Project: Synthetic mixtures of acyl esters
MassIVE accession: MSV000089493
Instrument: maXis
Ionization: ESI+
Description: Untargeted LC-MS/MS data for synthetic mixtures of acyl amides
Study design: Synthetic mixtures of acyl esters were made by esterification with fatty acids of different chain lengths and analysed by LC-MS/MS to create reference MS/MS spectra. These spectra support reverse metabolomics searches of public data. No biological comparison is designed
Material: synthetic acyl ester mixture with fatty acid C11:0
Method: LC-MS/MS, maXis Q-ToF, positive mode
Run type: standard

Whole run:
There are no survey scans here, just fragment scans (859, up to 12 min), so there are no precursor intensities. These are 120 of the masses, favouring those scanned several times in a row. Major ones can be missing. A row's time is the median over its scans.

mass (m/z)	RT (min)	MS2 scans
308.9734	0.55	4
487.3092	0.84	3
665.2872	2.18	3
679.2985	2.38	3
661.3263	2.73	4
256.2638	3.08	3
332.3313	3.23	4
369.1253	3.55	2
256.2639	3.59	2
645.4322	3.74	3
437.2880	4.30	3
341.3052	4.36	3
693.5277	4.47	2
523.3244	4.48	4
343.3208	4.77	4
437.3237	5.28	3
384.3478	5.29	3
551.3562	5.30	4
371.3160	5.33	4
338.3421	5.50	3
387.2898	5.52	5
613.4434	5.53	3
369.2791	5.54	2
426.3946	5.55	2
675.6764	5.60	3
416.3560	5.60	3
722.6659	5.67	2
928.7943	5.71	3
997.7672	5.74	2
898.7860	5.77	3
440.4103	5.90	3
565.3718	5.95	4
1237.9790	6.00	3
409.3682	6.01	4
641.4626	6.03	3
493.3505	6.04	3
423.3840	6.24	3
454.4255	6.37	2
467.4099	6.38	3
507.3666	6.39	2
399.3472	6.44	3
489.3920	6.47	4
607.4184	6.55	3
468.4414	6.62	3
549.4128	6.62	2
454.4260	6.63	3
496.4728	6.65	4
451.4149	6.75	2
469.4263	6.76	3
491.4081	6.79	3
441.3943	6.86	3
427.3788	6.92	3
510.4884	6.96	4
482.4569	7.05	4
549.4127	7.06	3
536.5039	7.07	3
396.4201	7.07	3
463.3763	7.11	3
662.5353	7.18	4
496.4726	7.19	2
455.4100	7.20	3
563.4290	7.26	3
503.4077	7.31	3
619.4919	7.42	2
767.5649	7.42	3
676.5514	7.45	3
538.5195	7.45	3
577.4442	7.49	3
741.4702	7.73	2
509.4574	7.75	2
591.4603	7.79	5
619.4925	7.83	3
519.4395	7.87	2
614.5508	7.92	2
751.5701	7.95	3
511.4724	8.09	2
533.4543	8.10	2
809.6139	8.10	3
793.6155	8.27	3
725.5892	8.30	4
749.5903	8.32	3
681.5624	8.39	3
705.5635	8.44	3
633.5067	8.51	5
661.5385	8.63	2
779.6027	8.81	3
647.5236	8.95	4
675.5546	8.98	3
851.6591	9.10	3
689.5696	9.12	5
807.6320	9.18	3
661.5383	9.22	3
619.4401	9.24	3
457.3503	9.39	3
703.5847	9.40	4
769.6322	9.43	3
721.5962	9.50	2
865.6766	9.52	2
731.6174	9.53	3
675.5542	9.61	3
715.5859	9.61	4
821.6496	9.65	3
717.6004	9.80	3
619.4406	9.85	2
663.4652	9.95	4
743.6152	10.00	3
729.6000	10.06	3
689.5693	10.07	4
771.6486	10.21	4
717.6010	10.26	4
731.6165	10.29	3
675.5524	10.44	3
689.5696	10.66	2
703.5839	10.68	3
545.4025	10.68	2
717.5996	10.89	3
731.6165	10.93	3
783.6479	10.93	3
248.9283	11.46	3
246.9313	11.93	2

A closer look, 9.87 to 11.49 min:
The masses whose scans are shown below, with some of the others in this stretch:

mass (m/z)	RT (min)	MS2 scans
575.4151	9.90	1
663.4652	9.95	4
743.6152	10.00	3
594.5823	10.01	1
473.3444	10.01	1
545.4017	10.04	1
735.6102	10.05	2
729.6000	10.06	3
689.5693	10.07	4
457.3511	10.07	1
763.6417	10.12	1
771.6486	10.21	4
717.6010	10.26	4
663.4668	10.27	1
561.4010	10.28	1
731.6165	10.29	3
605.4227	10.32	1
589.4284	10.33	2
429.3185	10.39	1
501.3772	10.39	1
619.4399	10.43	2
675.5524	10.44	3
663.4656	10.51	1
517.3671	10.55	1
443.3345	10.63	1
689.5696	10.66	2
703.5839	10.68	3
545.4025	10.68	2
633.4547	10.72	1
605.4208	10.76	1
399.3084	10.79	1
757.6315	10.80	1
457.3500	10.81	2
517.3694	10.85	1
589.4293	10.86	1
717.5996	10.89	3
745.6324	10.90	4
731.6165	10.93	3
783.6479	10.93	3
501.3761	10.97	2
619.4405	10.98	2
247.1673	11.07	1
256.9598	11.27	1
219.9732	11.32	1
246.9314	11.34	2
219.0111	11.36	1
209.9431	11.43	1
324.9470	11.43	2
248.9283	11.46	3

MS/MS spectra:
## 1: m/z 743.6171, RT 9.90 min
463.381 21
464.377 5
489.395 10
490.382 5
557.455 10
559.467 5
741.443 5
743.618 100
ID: Ion formula probably C47H83O6+. This scan alone may not settle the call.

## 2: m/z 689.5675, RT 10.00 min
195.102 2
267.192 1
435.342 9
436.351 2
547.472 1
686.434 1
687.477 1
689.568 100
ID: Ranked ion formulas (unconfirmed): C38H77N2O8+, score 0.47.

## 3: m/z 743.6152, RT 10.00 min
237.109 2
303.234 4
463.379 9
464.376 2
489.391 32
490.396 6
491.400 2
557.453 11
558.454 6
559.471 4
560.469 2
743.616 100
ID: Ion formula probably C45H84NaO6+.
Fragment ions: 463.379: C29H51O4+ | 489.391: C29H54NaO4+ | 557.453: C34H62NaO4+ | 743.616: precursor

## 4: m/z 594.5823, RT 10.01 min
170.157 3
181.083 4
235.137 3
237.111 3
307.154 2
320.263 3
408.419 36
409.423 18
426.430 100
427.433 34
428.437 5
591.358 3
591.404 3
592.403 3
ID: Ion formula probably C38H76NO3+.
Fragment ions: 408.419: C27H54NO+ | 426.430: C27H56NO2+

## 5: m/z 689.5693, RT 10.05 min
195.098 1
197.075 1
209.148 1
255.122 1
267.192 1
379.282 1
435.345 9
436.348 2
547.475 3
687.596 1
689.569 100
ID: Ion formula probably C41H78NaO6+.
Fragment ions: 195.098: C9H16NaO3+ | 267.192: C14H28NaO3+ | 379.282: C21H40NaO4+ | 435.345: C25H48NaO4+ | 689.569: precursor

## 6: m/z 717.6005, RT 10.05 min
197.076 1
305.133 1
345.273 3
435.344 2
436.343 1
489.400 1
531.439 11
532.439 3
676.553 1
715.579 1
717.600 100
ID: C43H82NaO6+; most likely C43H82O6 as [M+Na]+. No structure assigned. This scan alone may not settle the call.
Fragment ions: 435.344: C25H48NaO4+ | 531.439: C32H60NaO4+ | 717.600: precursor

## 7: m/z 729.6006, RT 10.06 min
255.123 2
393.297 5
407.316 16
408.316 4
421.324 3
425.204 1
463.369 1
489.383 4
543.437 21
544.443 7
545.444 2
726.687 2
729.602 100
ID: C44H82NaO6+; most likely C44H82O6 as [M+Na]+. No structure assigned. This scan alone may not settle the call.
Fragment ions: 255.123: C13H19O5+ | 393.297: C22H42NaO4+ | 407.316: C25H43O4+ | 543.437: C33H60NaO4+ | 729.602: precursor

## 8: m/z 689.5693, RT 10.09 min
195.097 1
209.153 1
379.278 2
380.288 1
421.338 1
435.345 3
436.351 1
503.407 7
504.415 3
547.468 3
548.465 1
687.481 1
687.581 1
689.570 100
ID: C41H78NaO6+; most likely C41H78O6 as [M+Na]+. No structure assigned. This scan alone may not settle the call.
Fragment ions: 209.153: C13H21O2+ | 435.345: C25H48NaO4+ | 503.407: C30H56NaO4+ | 547.468: C33H64NaO4+ | 689.570: precursor

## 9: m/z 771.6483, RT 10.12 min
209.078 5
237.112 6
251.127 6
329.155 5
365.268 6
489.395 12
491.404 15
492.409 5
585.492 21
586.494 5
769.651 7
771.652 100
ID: Ion formula probably C49H87O6+. This scan alone may not settle the call.

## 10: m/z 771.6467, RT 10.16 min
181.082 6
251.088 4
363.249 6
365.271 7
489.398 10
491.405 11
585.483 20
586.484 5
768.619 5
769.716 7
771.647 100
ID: Ion formula probably C49H87O6+. This scan alone may not settle the call.

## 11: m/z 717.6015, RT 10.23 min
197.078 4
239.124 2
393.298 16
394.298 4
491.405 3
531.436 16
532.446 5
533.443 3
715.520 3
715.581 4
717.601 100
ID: Ion formula C43H82NaO6+; adduct and structure open. This scan alone may not settle the call.

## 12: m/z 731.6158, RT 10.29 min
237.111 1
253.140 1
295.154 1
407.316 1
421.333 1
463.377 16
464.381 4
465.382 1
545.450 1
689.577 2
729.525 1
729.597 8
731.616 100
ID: C44H84NaO6+; most likely C44H84O6 as [M+Na]+. No structure assigned.
Fragment ions: 237.111: C13H17O4+ | 253.140: C12H22NaO4+ | 407.316: C25H43O4+ | 731.616: precursor

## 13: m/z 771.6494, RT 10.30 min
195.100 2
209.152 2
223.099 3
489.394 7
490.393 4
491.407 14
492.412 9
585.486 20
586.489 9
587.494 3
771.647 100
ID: Ion formula probably C47H88NaO6+.
Fragment ions: 195.100: C9H16NaO3+ | 209.152: C11H22NaO2+ | 489.394: C31H53O4+ | 491.407: C29H56NaO4+ | 585.486: C36H66NaO4+ | 771.647: precursor

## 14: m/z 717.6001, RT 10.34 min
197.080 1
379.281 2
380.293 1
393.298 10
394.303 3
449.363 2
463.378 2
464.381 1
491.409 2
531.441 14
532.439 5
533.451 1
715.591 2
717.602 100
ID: Ion formula probably C43H82NaO6+. This scan alone may not settle the call.

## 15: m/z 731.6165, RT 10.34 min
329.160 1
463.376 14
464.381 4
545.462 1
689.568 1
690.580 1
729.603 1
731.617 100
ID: C44H84NaO6+; most likely C44H84O6 as [M+Na]+. No structure assigned.
Fragment ions: 463.376: C27H52NaO4+ | 689.568: C41H78NaO6+ loss of C3H6 | 731.617: precursor

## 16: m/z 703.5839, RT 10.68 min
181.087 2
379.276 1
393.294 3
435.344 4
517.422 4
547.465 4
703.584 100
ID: Ion formula probably C42H80NaO6+.
Fragment ions: 181.087: C10H13O3+ | 435.344: C25H48NaO4+ | 517.422: C31H58NaO4+ | 703.584: precursor

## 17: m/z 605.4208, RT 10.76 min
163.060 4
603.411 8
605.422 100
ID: Ion formula probably C39H57O5+. This scan alone may not settle the call.

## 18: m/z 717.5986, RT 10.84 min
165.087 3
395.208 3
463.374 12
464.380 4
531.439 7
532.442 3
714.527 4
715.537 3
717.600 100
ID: Ion formula probably C43H82NaO6+. This scan alone may not settle the call.

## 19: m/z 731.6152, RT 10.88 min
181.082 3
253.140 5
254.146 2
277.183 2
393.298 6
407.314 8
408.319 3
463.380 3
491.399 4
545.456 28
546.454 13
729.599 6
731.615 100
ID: Ion formula probably C44H84NaO6+.
Fragment ions: 253.140: C12H22NaO4+ | 393.298: C22H42NaO4+ | 407.314: C23H44NaO4+ | 463.380: C29H51O4+ | 545.456: C33H62NaO4+ | 731.615: precursor

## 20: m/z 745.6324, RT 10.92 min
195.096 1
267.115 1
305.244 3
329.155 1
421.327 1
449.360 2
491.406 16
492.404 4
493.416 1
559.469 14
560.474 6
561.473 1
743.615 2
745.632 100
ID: Ion formula probably C45H86NaO6+.
Fragment ions: 449.360: C26H50NaO4+ | 491.406: C29H56NaO4+ | 559.469: C34H64NaO4+ | 745.632: precursor

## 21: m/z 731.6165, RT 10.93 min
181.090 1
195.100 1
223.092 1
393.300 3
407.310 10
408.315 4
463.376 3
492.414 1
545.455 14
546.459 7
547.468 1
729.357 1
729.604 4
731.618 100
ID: Ion formula C44H84NaO6+; adduct and structure open. This scan alone may not settle the call.

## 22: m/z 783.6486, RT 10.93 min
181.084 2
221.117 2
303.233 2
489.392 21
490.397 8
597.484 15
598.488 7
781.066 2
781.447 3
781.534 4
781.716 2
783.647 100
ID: Ion formula probably C50H87O6+. This scan alone may not settle the call.

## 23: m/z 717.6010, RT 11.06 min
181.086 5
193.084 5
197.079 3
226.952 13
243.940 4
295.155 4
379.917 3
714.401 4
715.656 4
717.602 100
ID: Ion formula probably C43H82NaO6+.

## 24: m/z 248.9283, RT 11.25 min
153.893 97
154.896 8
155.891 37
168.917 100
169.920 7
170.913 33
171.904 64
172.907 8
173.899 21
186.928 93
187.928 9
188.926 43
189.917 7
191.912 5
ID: Likely inorganic or metal-containing ion.

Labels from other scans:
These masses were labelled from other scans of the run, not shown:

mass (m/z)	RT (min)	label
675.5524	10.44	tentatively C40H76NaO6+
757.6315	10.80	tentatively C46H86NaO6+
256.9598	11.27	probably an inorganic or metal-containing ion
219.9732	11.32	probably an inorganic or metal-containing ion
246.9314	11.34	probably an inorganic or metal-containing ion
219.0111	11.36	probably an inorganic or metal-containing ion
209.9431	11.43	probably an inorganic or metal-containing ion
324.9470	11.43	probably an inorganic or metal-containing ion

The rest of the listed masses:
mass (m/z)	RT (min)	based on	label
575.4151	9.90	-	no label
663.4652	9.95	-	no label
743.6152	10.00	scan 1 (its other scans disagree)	tentatively C47H83O6+
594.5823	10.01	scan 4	tentatively C38H76NO3+
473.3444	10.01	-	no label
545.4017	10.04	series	likely an ethoxylated polymer, in a series 44.026 Da apart in neutral mass
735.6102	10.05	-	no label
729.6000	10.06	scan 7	probably C44H82O6 [M+Na]+
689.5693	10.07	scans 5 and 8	probably C41H78O6 [M+Na]+
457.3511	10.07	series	likely an ethoxylated polymer, in a series 44.026 Da apart in neutral mass
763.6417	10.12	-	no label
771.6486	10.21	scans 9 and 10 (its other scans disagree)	tentatively C49H87O6+
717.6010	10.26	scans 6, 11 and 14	probably C43H82O6 [M+Na]+
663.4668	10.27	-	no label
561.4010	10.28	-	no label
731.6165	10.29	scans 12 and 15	probably C44H84O6 [M+Na]+
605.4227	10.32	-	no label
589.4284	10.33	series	likely an ethoxylated polymer, in a series 44.026 Da apart in neutral mass
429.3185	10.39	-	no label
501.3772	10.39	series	likely an ethoxylated polymer, in a series 44.026 Da apart in neutral mass
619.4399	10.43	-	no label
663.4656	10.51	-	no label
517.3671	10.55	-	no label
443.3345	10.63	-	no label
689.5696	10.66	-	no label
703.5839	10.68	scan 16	tentatively C42H80NaO6+
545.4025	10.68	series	likely an ethoxylated polymer, in a series 44.026 Da apart in neutral mass
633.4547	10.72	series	likely an ethoxylated polymer, in a series 44.026 Da apart in neutral mass
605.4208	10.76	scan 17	tentatively C39H57O5+
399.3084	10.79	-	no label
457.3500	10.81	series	likely an ethoxylated polymer, in a series 44.026 Da apart in neutral mass
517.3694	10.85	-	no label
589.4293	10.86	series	likely an ethoxylated polymer, in a series 44.026 Da apart in neutral mass
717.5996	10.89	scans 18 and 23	tentatively C43H82NaO6+
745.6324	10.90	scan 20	tentatively C45H86NaO6+
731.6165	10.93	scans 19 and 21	tentatively C44H84NaO6+
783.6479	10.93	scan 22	tentatively C50H87O6+
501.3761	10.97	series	likely an ethoxylated polymer, in a series 44.026 Da apart in neutral mass
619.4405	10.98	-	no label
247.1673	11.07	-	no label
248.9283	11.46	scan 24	probably an inorganic or metal-containing ion